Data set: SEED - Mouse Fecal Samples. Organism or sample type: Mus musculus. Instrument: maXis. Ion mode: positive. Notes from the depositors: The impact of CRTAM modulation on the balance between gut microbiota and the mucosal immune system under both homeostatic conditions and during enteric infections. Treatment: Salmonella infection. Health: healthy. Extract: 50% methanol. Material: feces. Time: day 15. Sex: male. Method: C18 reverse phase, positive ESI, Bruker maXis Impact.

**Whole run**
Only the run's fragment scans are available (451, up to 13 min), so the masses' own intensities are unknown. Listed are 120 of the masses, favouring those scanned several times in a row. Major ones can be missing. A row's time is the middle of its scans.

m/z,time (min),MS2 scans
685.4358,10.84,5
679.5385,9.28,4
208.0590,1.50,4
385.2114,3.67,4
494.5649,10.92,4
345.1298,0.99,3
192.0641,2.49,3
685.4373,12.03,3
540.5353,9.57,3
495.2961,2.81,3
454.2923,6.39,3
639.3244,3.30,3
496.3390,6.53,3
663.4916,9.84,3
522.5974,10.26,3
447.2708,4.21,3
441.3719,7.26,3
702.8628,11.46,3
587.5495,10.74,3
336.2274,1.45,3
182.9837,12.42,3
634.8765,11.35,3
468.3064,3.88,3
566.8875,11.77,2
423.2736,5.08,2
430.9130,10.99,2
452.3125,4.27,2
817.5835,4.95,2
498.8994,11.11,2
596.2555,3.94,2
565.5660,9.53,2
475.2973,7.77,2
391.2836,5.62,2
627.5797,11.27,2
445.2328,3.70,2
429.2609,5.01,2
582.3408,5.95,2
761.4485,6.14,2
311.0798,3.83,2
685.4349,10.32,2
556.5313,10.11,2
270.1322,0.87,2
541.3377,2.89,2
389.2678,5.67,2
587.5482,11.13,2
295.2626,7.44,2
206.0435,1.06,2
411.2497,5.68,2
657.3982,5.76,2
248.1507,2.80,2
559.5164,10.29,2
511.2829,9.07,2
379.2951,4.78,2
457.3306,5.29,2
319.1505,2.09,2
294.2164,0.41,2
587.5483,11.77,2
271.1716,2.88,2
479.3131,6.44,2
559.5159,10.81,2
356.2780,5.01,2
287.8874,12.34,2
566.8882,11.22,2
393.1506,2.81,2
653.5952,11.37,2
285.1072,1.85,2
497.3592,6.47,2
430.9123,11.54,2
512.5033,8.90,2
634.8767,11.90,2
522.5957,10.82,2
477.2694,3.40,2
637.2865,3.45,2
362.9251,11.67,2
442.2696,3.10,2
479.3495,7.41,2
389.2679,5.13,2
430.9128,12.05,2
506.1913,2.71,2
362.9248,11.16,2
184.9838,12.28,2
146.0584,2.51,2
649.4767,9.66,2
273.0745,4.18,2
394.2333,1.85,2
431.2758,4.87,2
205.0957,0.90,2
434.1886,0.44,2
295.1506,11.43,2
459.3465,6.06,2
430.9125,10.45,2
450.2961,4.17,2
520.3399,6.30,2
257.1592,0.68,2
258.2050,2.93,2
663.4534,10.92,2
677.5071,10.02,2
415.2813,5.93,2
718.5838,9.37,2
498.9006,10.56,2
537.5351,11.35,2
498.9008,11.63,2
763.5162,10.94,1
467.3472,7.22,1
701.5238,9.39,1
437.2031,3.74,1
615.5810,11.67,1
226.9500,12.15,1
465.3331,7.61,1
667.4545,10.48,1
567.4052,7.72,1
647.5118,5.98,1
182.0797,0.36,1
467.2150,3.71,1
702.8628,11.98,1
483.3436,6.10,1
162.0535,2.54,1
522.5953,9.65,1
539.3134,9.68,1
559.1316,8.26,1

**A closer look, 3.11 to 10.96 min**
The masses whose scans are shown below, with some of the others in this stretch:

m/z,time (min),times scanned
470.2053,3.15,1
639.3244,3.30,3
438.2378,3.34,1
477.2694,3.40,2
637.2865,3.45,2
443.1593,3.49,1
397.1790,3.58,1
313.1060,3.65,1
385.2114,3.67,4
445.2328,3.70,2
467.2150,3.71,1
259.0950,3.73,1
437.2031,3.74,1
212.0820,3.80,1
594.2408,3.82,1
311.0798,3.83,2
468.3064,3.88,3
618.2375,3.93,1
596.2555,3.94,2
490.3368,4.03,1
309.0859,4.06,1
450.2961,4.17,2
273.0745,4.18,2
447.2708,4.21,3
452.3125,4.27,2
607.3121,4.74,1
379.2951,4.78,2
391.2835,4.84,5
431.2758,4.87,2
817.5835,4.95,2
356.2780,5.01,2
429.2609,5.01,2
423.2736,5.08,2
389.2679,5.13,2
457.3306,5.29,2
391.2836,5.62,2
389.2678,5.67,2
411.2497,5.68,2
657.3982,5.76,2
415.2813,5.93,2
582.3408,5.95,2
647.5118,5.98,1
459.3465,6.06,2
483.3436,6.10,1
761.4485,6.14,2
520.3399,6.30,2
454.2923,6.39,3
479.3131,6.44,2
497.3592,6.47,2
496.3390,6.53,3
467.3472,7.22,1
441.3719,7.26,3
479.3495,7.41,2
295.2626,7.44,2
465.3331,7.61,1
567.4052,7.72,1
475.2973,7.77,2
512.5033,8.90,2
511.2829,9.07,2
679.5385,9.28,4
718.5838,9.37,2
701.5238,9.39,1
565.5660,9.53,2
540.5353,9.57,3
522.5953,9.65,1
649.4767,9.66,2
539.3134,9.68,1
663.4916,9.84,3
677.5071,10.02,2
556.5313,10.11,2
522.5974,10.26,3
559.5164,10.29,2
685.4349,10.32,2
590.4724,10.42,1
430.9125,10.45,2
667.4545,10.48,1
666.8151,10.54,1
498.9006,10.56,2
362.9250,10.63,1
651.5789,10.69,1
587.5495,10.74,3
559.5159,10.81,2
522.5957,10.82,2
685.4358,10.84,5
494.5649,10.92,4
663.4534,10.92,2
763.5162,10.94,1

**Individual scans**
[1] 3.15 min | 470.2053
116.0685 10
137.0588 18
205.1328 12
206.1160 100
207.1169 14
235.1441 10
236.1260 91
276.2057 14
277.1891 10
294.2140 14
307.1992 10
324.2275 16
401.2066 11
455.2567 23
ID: Fragments with one fitting formula: 116.0685 C5H10NO2+. Formula: undetermined. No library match.

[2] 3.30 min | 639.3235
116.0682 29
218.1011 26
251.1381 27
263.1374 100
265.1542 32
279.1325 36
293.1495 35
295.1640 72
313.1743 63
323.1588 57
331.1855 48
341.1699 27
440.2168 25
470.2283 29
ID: Ion C30H47N4O11+, likely [M+H]+ of C30H46N4O11; structure open. Estimated probability 0.85. Likely class: Carboxylic acids and derivatives. A better scan would help confirm this.
Structure candidates for C30H46N4O11 [M+H]+, most likely first:
  CC(C)CC(NC(=O)C(NCC(=O)C(O)C(O)C(O)CO)C(C)O)C(=O)NC(Cc1ccccc1)C(=O)N1CCCC1C(=O)O (in silico) (0.15)
  other (0.85)
Peaks:
  218.1011 C9H16NO5+
  251.1381 C13H19N2O3+
  263.1374 C14H19N2O3+
  279.1325 C14H19N2O4+
  440.2168 C17H34N3O10+
  470.2283 C18H36N3O11+

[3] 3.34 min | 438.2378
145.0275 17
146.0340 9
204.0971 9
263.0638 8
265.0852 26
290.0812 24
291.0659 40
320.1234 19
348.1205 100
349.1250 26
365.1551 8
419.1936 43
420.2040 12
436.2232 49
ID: The ion is C25H32N3O4+. A better scan would help confirm this. Much of the strong signal is not assigned to this ion.

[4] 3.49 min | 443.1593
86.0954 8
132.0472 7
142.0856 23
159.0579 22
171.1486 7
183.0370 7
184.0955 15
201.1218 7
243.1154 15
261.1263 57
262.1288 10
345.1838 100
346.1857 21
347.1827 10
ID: Ion C16H32N2O8PS+, likely [M+H]+ of C16H31N2O8PS; structure open. Estimated probability 0.88. Likely class: Carboxylic acids and derivatives.
Structure candidates for C16H31N2O8PS [M+H]+, most likely first:
  CCCCC(=O)SCCNC(=O)CCNC(=O)C(O)C(C)(C)COP(=O)(O)O (in silico) (0.13)
  CC(C)CC(=O)SCCNC(=O)CCNC(=O)C(O)C(C)(C)COP(=O)(O)O (in silico) (0.06)
  other (0.81)
Peaks:
  86.0954 C5H12N+
  132.0472 C5H10NOS+
  142.0856 C7H12NO2+
  159.0579 C6H11N2OS+
  171.1486 C9H19N2O+
  184.0955 C9H14NO3+
  201.1218 C9H17N2O3+
  261.1263 C11H21N2O3S+
  345.1838 C16H29N2O4S+ (loss of H3PO4)

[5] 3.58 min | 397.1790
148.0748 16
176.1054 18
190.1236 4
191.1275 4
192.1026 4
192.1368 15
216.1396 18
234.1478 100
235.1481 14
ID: Best ion formula, uncertain: C19H29N2O5S+. Estimated probability 0.81. Likely class: Carboxylic acids and derivatives.
Peaks:
  148.0748 C9H10NO+
  176.1054 C11H14NO+
  190.1236 C9H20NOS+
  191.1275 C9H19O4+
  192.1026 C8H18NO2S+
  192.1368 C12H18NO+
  216.1396 C11H22NOS+

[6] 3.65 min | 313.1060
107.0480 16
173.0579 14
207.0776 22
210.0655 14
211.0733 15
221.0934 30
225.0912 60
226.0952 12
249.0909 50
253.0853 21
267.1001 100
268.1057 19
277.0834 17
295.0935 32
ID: Ion C18H17O5+, likely [M+H]+ of C18H16O5; structure open. Estimated probability 0.89.
Peaks:
  107.0480 C7H7O+
  173.0579 C11H9O2+
  207.0776 C15H11O+
  211.0733 C14H11O2+
  221.0934 C16H13O+ (loss of C2H4O4)
  249.0909 C17H13O2+ (loss of CH2O2 + H2O)
  253.0853 C16H13O3+ (loss of C2H4O2)
  267.1001 C17H15O3+ (loss of CH2O2)
  277.0834 C18H13O3+ (loss of 2 H2O)
  295.0935 C18H15O4+ (loss of H2O)

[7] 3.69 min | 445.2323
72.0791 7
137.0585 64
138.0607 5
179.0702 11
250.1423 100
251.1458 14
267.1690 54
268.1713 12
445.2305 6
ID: [M+H]+ of C24H32N2O6; best candidate, uncertain: JBIR-94, COc1cc(CCC(=O)NCCCCNC(=O)CCc2ccc(O)c(OC)c2)ccc1O. Estimated probability 0.69. Likely class: Phenols.
Structure candidates for C24H32N2O6 [M+H]+, most likely first:
  JBIR-94, COc1cc(CCC(=O)NCCCCNC(=O)CCc2ccc(O)c(OC)c2)ccc1O (0.69)
  other (0.31)
Peaks:
  72.0791 C4H10N+
  137.0585 C8H9O2+
  179.0702 C10H11O3+
  250.1423 C14H20NO3+
  267.1690 C14H23N2O3+
  445.2305 precursor

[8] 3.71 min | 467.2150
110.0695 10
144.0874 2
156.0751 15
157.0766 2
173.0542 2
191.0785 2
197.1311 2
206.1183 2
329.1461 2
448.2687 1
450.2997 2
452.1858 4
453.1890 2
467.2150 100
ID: Elutes with scan 7, and the two masses fit one molecule, C24H32N2O6, as [M+H]+ there and [M+Na]+ here. [M+Na]+ of C24H32N2O6; best candidate, uncertain: JBIR-94, COc1cc(CCC(=O)NCCCCNC(=O)CCc2ccc(O)c(OC)c2)ccc1O. Another ion of the same compound would help confirm this. Estimated probability 0.61.
Peaks:
  197.1311 C15H17+
  467.2150 precursor

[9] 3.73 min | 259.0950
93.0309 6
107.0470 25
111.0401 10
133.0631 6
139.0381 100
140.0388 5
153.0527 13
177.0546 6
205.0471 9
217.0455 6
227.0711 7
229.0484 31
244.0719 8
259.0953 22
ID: Ion C15H15O4+, likely [M+H]+ of C15H14O4; structure open. Estimated probability 0.82.
Structure candidates for C15H14O4 [M+H]+, most likely first:
  Apigeniflavan, Oc1ccc(C2CCc3c(O)cc(O)cc3O2)cc1 (0.08)
  3-(4-hydroxyphenyl)-3,4-dihydro-2H-1-benzopyran-6,7-diol, Oc1ccc(C2COc3cc(O)c(O)cc3C2)cc1 (0.05)
  other (0.87)
Peaks:
  107.0470 C7H7O+
  133.0631 C9H9O+
  139.0381 C7H7O3+
  153.0527 C8H9O3+
  177.0546 C10H9O3+ (loss of C5H6O)
  205.0471 C11H9O4+ (loss of C4H6)
  217.0455 C12H9O4+ (loss of C3H6)
  229.0484 C13H9O4+ (loss of C2H6)
  259.0953 precursor

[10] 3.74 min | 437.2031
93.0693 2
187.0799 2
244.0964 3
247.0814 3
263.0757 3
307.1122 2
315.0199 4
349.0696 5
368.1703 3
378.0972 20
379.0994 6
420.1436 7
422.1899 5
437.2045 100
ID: The ion is C23H30N2NaO5+. Another ion of the same compound would help confirm this.

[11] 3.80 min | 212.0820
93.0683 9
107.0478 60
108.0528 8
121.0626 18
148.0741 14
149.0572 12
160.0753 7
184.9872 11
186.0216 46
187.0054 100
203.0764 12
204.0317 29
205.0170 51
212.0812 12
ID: Formula: undetermined. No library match.

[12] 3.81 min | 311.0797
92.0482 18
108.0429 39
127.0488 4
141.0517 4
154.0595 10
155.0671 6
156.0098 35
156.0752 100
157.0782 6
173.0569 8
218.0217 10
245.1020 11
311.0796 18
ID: [M+H]+ of C12H14N4O4S, probably Sulfadimethoxine, COc1cc(NS(=O)(=O)c2ccc(N)cc2)nc(OC)n1. Estimated probability 0.79.
Structure candidates for C12H14N4O4S [M+H]+, most likely first:
  Sulfadimethoxine, COc1cc(NS(=O)(=O)c2ccc(N)cc2)nc(OC)n1 (0.79)
  sulphamoprine, COc1cc(OC)nc(NS(=O)(=O)c2ccc(N)cc2)n1 (0.09)
  Sulfadoxine, COc1ncnc(NS(=O)(=O)c2ccc(N)cc2)c1OC (0.05)
  other (0.07)
Peaks:
  92.0482 C6H6N+ from *c1ccc(N)cc1
  108.0429 C6H6NO+
  127.0488 C5H7N2O2+
  154.0595 C6H8N3O2+ from *Nc1cc(OC)nc(OC)n1
  156.0098 C6H6NO2S+ from *S(=O)(=O)c1ccc(N)cc1
  156.0752 C6H10N3O2+ from *Nc1cc(OC)nc(OC)n1
  218.0217 C6H8N3O4S+ from *S(=O)(=O)Nc1cc(OC)nc(OC)n1
  245.1020 C12H13N4O2+ (loss of H2O2S)
  311.0796 precursor

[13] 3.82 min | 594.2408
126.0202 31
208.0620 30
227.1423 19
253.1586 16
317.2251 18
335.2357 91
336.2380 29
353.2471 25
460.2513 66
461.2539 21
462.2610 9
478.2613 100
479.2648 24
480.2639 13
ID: Ion C26H44NO10S2+, likely [M+H]+ of C26H43NO10S2; structure open. Estimated probability 0.86. Likely class: Steroids and steroid derivatives.
Structure candidates for C26H43NO10S2 [M+H]+, most likely first:
  CC(CCC(=O)NCCS(=O)(=O)O)C1CCC2C3C(=O)CC4CC(OS(=O)(=O)O)CCC4(C)C3CC(O)C12C (in silico) (0.04)
  CC(CCC(=O)NCCS(=O)(=O)O)C1CCC2C3C(OS(=O)(=O)O)CC4CC(=O)CCC4(C)C3CC(O)C12C (in silico) (0.03)
  CC(CCC(=O)NCCS(=O)(=O)O)C1CCC2C3C(O)CC4CC(=O)CCC4(C)C3CC(OS(=O)(=O)O)C12C (in silico) (0.03)
  other (0.90)
Peaks:
  126.0202 C2H8NO3S+
  208.0620 C7H14NO4S+

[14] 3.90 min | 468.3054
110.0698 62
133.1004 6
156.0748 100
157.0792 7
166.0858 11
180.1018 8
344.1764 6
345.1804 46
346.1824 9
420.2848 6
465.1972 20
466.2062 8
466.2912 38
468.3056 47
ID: Best ion formula, uncertain: C24H42N3O6+. A better scan would help confirm this. Estimated probability 0.86.
Peaks:
  110.0698 C5H8N3+
  133.1004 C10H13+
  156.0748 C6H10N3O2+
  166.0858 C9H12NO2+
  180.1018 C10H14NO2+
  344.1764 C15H26N3O6+
  420.2848 C23H38N3O4+ (loss of CH4O2)
  468.3056 precursor

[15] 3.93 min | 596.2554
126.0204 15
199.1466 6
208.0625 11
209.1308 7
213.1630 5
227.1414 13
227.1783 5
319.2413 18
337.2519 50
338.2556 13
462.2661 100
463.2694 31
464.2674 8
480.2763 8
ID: Tentatively 3-Sulfocholyltaurine, CC(CCC(=O)NCCS(=O)(=O)O)C1CCC2C3C(O)CC4CC(OS(=O)(=O)O)CCC4(C)C3CC(O)C12C or a related isomer (C26H45NO10S2, [M+H]+). Estimated probability 0.53.
Structure candidates for C26H45NO10S2 [M+H]+, most likely first:
  3-Sulfocholyltaurine, CC(CCC(=O)NCCS(=O)(=O)O)C1CCC2C3C(O)CC4CC(OS(=O)(=O)O)CCC4(C)C3CC(O)C12C (0.40)
  CC(CCC(=O)NCCS(=O)(=O)O)C1CCC2C3C(OS(=O)(=O)O)CC4CC(O)CCC4(C)C3CC(O)C12C (0.13)
  CC(CCC(=O)NCCS(=O)(=O)O)C1CCC2C3C(OS(=O)(=O)O)C(O)C4CC(O)CCC4(C)C3CCC12C (0.06)
  other (0.41)
Peaks:
  126.0204 C2H8NO3S+
  199.1466 C15H19+
  208.0625 C7H14NO4S+
  209.1308 C16H17+
  213.1630 C16H21+
  227.1414 C16H19O+
  227.1783 C17H23+
  464.2674 C22H42NO7S+

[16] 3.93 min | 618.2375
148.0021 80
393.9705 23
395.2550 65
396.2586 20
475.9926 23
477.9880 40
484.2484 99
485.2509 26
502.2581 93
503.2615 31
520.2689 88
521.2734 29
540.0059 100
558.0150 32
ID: Comes out with scan 15, and together they fit one molecule, C26H45NO10S2, as [M+H]+ there and [M+Na]+ here. The ion is then C26H45NNaO10S2+.
Structure candidates for C26H45NO10S2 [M+Na]+, most likely first:
  3-Sulfocholyltaurine, CC(CCC(=O)NCCS(=O)(=O)O)C1CCC2C3C(O)CC4CC(OS(=O)(=O)O)CCC4(C)C3CC(O)C12C (0.08)
  CC(CCC(=O)NCCS(=O)(=O)O)C1CCC2C3C(OS(=O)(=O)O)CC4CC(O)CCC4(C)C3CC(O)C12C (0.03)
  other (0.89)
Peaks:
  520.2689 C26H43NNaO6S+ (loss of H2O4S)

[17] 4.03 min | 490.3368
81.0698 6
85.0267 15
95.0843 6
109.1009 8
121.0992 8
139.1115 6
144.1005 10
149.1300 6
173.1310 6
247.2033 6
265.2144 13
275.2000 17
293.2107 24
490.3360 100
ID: Best ion formula, uncertain: C25H48NO8+. Estimated probability 0.67.
Peaks:
  81.0698 C6H9+
  85.0267 C4H5O2+
  95.0843 C7H11+
  109.1009 C8H13+
  121.0992 C9H13+
  139.1115 C9H15O+
  144.1005 C7H14NO2+
  149.1300 C11H17+
  173.1310 C13H17+
  247.2033 C17H27O+
  265.2144 C17H29O2+
  490.3360 precursor

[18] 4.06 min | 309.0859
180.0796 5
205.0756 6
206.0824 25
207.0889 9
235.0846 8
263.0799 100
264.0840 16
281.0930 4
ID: [M+H]+ of C17H12N2O4, probably Flazin, O=C(O)c1cc2c([nH]c3ccccc32)c(-c2ccc(CO)o2)n1. Estimated probability 0.81. Likely class: Harmala alkaloids.
Structure candidates for C17H12N2O4 [M+H]+, most likely first:
  Flazin, O=C(O)c1cc2c([nH]c3ccccc32)c(-c2ccc(CO)o2)n1 (0.81)
  other (0.19)
Peaks:
  180.0796 C13H10N+
  205.0756 C14H9N2+
  207.0889 C14H11N2+
  235.0846 C15H11N2O+ (loss of C2H2O3)
  263.0799 C16H11N2O2+ (loss of CH2O2)

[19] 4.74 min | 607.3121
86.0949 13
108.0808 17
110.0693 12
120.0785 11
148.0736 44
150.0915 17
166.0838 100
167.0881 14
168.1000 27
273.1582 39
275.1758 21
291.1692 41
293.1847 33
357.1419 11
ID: Best ion formula, uncertain: C33H43N4O7+. Estimated probability 0.88. Likely class: Tetrapyrroles and derivatives.
Peaks:
  86.0949 C5H12N+
  108.0808 C7H10N+
  110.0693 C5H8N3+
  120.0785 C8H10N+
  148.0736 C9H10NO+
  166.0838 C9H12NO2+
  168.1000 C9H14NO2+
  273.1582 C16H21N2O2+
  275.1758 C21H23+

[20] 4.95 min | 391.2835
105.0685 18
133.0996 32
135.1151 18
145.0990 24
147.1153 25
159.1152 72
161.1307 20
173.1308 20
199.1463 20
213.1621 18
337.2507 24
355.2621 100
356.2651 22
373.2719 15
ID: The ion is C24H39O4+. Estimated probability 1.00. Likely class: Steroids and steroid derivatives.
Peaks:
  105.0685 C8H9+
  133.0996 C10H13+
  135.1151 C10H15+
  145.0990 C11H13+
  147.1153 C11H15+
  159.1152 C12H15+
  161.1307 C12H17+
  173.1308 C13H17+
  199.1463 C15H19+
  213.1621 C16H21+
  337.2507 C24H33O+ (loss of 3 H2O)
  355.2621 C24H35O2+ (loss of 2 H2O)
  373.2719 C24H37O3+ (loss of H2O)

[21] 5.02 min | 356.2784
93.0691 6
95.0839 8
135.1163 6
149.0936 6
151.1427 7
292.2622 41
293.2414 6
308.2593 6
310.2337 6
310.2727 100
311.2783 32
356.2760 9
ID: Ion C20H38NO4+, likely [M+H]+ of C20H37NO4; structure open. Estimated probability 0.92.
Structure candidates for C20H37NO4 [M+H]+, most likely first:
  18-(carboxymethylamino)octadec-9-enoic acid, O=C(O)CCCCCCCC=CCCCCCCCCNCC(=O)O (0.07)
  NC(CCCCCCCCC=CCCCCCCCC(=O)O)C(=O)O (in silico) (0.06)
  other (0.87)
Peaks:
  93.0691 C7H9+
  95.0839 C7H11+
  135.1163 C10H15+
  149.0936 C10H13O+
  292.2622 C19H34NO+ (loss of CH2O2 + H2O)
  310.2337 C18H32NO3+ (loss of C2H6O)
  310.2727 C19H36NO2+ (loss of CH2O2)
  356.2760 precursor

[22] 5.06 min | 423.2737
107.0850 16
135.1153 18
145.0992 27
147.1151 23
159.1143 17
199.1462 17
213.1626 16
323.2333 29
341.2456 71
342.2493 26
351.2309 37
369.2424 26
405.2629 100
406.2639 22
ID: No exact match. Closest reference: 12-Ketolithocholic acid, CC(CCC(=O)O)C1CCC2C3CCC4CC(O)CCC4(C)C3CC(=O)C12C ([M+H]+ 391.2843), shifted by +31.9898 (+O2). Likely C24H38O6, observed as [M+H]+. Treat the relationship as a lead only.
Peaks:
  107.0850 C8H11+
  135.1153 C10H15+
  145.0992 C11H13+
  147.1151 C11H15+
  159.1143 C12H15+
  199.1462 C15H19+
  213.1626 C16H21+
  341.2456 C23H33O2+
  351.2309 C24H31O2+
  369.2424 C24H33O3+ (loss of 3 H2O)
  405.2629 C24H37O5+ (loss of H2O)

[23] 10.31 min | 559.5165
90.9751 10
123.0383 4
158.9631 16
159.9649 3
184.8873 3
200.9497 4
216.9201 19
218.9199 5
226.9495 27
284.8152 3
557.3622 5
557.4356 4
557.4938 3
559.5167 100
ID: Likely inorganic or metal-containing ion. Estimated probability 0.80.

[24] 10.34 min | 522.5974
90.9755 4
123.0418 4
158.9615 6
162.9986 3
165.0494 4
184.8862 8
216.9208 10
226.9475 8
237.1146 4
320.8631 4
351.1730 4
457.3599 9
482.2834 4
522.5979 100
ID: Best ion formula, uncertain: C36H76N+. A better scan would help confirm this.

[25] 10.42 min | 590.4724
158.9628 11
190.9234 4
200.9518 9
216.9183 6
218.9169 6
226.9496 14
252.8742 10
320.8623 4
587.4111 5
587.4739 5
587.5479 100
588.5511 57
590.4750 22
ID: Best ion formula, uncertain: C34H65NNaO5+. Much of the strong signal is not assigned to this ion.

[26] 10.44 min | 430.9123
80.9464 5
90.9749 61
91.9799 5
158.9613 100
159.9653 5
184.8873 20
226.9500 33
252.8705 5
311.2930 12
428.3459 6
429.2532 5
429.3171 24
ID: Likely salt cluster ion. Estimated probability 0.84.

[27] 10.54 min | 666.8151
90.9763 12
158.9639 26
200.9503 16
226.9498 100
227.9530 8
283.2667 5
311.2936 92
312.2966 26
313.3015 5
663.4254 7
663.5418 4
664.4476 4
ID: Likely inorganic or metal-containing ion. Estimated probability 0.80.

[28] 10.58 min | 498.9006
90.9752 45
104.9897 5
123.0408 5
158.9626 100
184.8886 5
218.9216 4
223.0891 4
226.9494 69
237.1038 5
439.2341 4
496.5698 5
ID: Likely salt cluster ion. Estimated probability 0.96.

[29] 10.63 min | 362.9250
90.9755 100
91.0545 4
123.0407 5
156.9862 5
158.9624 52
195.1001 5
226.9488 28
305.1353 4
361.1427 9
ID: Likely salt cluster ion. Estimated probability 0.80.

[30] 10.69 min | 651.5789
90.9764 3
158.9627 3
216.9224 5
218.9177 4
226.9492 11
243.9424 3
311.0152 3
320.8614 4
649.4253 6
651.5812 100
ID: Likely inorganic or metal-containing ion. Estimated probability 0.80.

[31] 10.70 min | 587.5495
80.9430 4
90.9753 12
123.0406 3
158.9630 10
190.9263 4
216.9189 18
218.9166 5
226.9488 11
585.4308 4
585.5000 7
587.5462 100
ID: Likely inorganic or metal-containing ion. Estimated probability 0.80.

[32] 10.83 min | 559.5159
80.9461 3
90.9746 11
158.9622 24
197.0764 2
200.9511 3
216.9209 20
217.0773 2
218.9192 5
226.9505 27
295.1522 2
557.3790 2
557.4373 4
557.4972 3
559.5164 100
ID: Likely inorganic or metal-containing ion. Estimated probability 0.80.

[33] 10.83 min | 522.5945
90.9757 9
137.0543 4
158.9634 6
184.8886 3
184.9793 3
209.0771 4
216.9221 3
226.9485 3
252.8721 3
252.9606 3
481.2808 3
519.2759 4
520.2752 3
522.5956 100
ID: Best ion formula, uncertain: C36H76N+. A better scan would help confirm this.

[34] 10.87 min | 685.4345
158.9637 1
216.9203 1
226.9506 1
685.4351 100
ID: The ion is C42H63NaO4P+. Another ion of the same compound would help confirm this.

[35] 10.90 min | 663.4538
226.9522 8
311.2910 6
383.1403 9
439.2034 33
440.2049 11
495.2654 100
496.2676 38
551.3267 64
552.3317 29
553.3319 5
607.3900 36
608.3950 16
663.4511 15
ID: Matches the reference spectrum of Tris(2,4-di-tert-butylphenyl)phosphate. Formula C42H63O4P, ion [M+H]+, structure CC(C)(C)c1ccc(OP(=O)(Oc2ccc(C(C)(C)C)cc2C(C)(C)C)Oc2ccc(C(C)(C)C)cc2C(C)(C)C)c(C(C)(C)C)c1.
Peaks:
  383.1403 C22H24O4P+
  439.2034 C26H32O4P+
  495.2654 C30H40O4P+
  551.3267 C34H48O4P+
  607.3900 C38H56O4P+ (loss of C4H8)
  663.4511 precursor

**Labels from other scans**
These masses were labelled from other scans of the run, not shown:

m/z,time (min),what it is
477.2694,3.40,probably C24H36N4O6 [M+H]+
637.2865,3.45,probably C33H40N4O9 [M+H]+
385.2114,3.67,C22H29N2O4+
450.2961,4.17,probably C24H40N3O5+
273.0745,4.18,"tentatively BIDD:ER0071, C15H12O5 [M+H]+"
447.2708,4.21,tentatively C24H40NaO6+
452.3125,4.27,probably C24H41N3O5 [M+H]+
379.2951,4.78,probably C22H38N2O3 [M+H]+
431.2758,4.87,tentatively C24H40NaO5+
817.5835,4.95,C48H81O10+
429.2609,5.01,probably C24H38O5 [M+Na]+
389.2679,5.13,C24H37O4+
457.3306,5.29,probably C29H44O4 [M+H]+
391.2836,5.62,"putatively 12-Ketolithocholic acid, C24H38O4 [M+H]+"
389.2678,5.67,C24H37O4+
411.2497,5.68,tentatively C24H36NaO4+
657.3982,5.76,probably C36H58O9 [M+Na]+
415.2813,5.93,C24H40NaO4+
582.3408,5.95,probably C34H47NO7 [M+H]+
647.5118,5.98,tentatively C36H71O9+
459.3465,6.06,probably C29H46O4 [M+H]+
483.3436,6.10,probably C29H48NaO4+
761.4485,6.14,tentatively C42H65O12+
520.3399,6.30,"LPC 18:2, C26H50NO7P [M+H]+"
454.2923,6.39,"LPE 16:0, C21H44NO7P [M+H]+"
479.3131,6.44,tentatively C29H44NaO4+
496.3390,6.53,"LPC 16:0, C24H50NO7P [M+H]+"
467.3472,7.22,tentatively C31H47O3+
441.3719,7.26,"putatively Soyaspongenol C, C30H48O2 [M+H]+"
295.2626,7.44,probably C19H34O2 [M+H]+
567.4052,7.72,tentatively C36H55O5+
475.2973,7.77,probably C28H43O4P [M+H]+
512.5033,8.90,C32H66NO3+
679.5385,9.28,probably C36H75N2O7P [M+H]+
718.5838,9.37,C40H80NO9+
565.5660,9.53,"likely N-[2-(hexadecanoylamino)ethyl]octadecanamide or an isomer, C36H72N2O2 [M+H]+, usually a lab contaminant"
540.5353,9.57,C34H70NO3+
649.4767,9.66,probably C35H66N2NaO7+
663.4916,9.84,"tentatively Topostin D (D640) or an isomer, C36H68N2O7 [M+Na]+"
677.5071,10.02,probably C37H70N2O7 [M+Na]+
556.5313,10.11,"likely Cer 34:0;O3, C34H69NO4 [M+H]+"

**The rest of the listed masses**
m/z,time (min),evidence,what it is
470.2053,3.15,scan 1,no label
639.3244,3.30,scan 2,probably C30H46N4O11 [M+H]+
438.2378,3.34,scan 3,probably C25H32N3O4+ (the spectrum may be mixed)
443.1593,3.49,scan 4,probably C16H31N2O8PS [M+H]+
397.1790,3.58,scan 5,tentatively C19H29N2O5S+
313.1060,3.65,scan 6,probably C18H16O5 [M+H]+
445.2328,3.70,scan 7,"tentatively JBIR-94, C24H32N2O6 [M+H]+"
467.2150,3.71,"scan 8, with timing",probably [M+Na]+ of the molecule that gives 445.2328 (tentatively JBIR-94)
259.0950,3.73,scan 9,probably C15H14O4 [M+H]+
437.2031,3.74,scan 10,probably C23H30N2NaO5+
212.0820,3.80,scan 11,no label
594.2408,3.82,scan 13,probably C26H43NO10S2 [M+H]+
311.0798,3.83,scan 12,"likely Sulfadimethoxine, C12H14N4O4S [M+H]+, often an added standard"
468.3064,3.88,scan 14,tentatively C24H42N3O6+
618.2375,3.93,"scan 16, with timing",probably [M+Na]+ of the molecule that gives 596.2555 (tentatively 3-Sulfocholyltaurine or an isomer)
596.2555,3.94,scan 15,"tentatively 3-Sulfocholyltaurine or an isomer, C26H45NO10S2 [M+H]+"
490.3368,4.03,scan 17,tentatively C25H48NO8+
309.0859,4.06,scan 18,"likely Flazin, C17H12N2O4 [M+H]+"
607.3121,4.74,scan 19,tentatively C33H43N4O7+
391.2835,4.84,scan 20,C24H39O4+
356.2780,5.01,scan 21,probably C20H37NO4 [M+H]+
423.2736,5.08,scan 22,probably C24H38O6 [M+H]+
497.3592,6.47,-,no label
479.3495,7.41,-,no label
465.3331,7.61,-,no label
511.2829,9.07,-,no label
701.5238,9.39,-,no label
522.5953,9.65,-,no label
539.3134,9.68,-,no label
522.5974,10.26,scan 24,tentatively C36H76N+
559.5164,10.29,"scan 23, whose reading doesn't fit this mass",no label
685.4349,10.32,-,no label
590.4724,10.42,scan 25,tentatively C34H65NNaO5+ (the spectrum may be mixed)
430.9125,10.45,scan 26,probably a salt cluster ion
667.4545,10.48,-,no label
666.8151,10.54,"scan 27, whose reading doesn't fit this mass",no label
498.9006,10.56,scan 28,probably a salt cluster ion
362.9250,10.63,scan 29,probably a salt cluster ion
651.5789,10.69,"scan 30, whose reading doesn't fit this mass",no label
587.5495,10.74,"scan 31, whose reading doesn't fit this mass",no label
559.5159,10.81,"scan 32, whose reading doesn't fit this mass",no label
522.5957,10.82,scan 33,tentatively C36H76N+
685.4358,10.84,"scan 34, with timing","probably [M+Na]+ of the molecule that gives 663.4534 (putatively Tris(2,4-di-tert-butylphenyl)phosphate), usually a lab contaminant"
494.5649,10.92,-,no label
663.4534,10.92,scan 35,"putatively Tris(2,4-di-tert-butylphenyl)phosphate, C42H63O4P [M+H]+, usually a lab contaminant"
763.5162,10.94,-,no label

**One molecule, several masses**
- At 3.70 min, 2 masses probably come from one molecule, tentatively JBIR-94 (C24H32N2O6): 445.2328 [M+H]+ and 467.2150 [M+Na]+.
- At 3.94 min, 2 masses probably come from one molecule, tentatively 3-Sulfocholyltaurine or an isomer (C26H45NO10S2): 596.2555 [M+H]+ and 618.2375 [M+Na]+.
- At 10.92 min, 2 masses probably come from one molecule, putatively Tris(2,4-di-tert-butylphenyl)phosphate (C42H63O4P), usually a lab contaminant: 663.4534 [M+H]+ and 685.4358 [M+Na]+.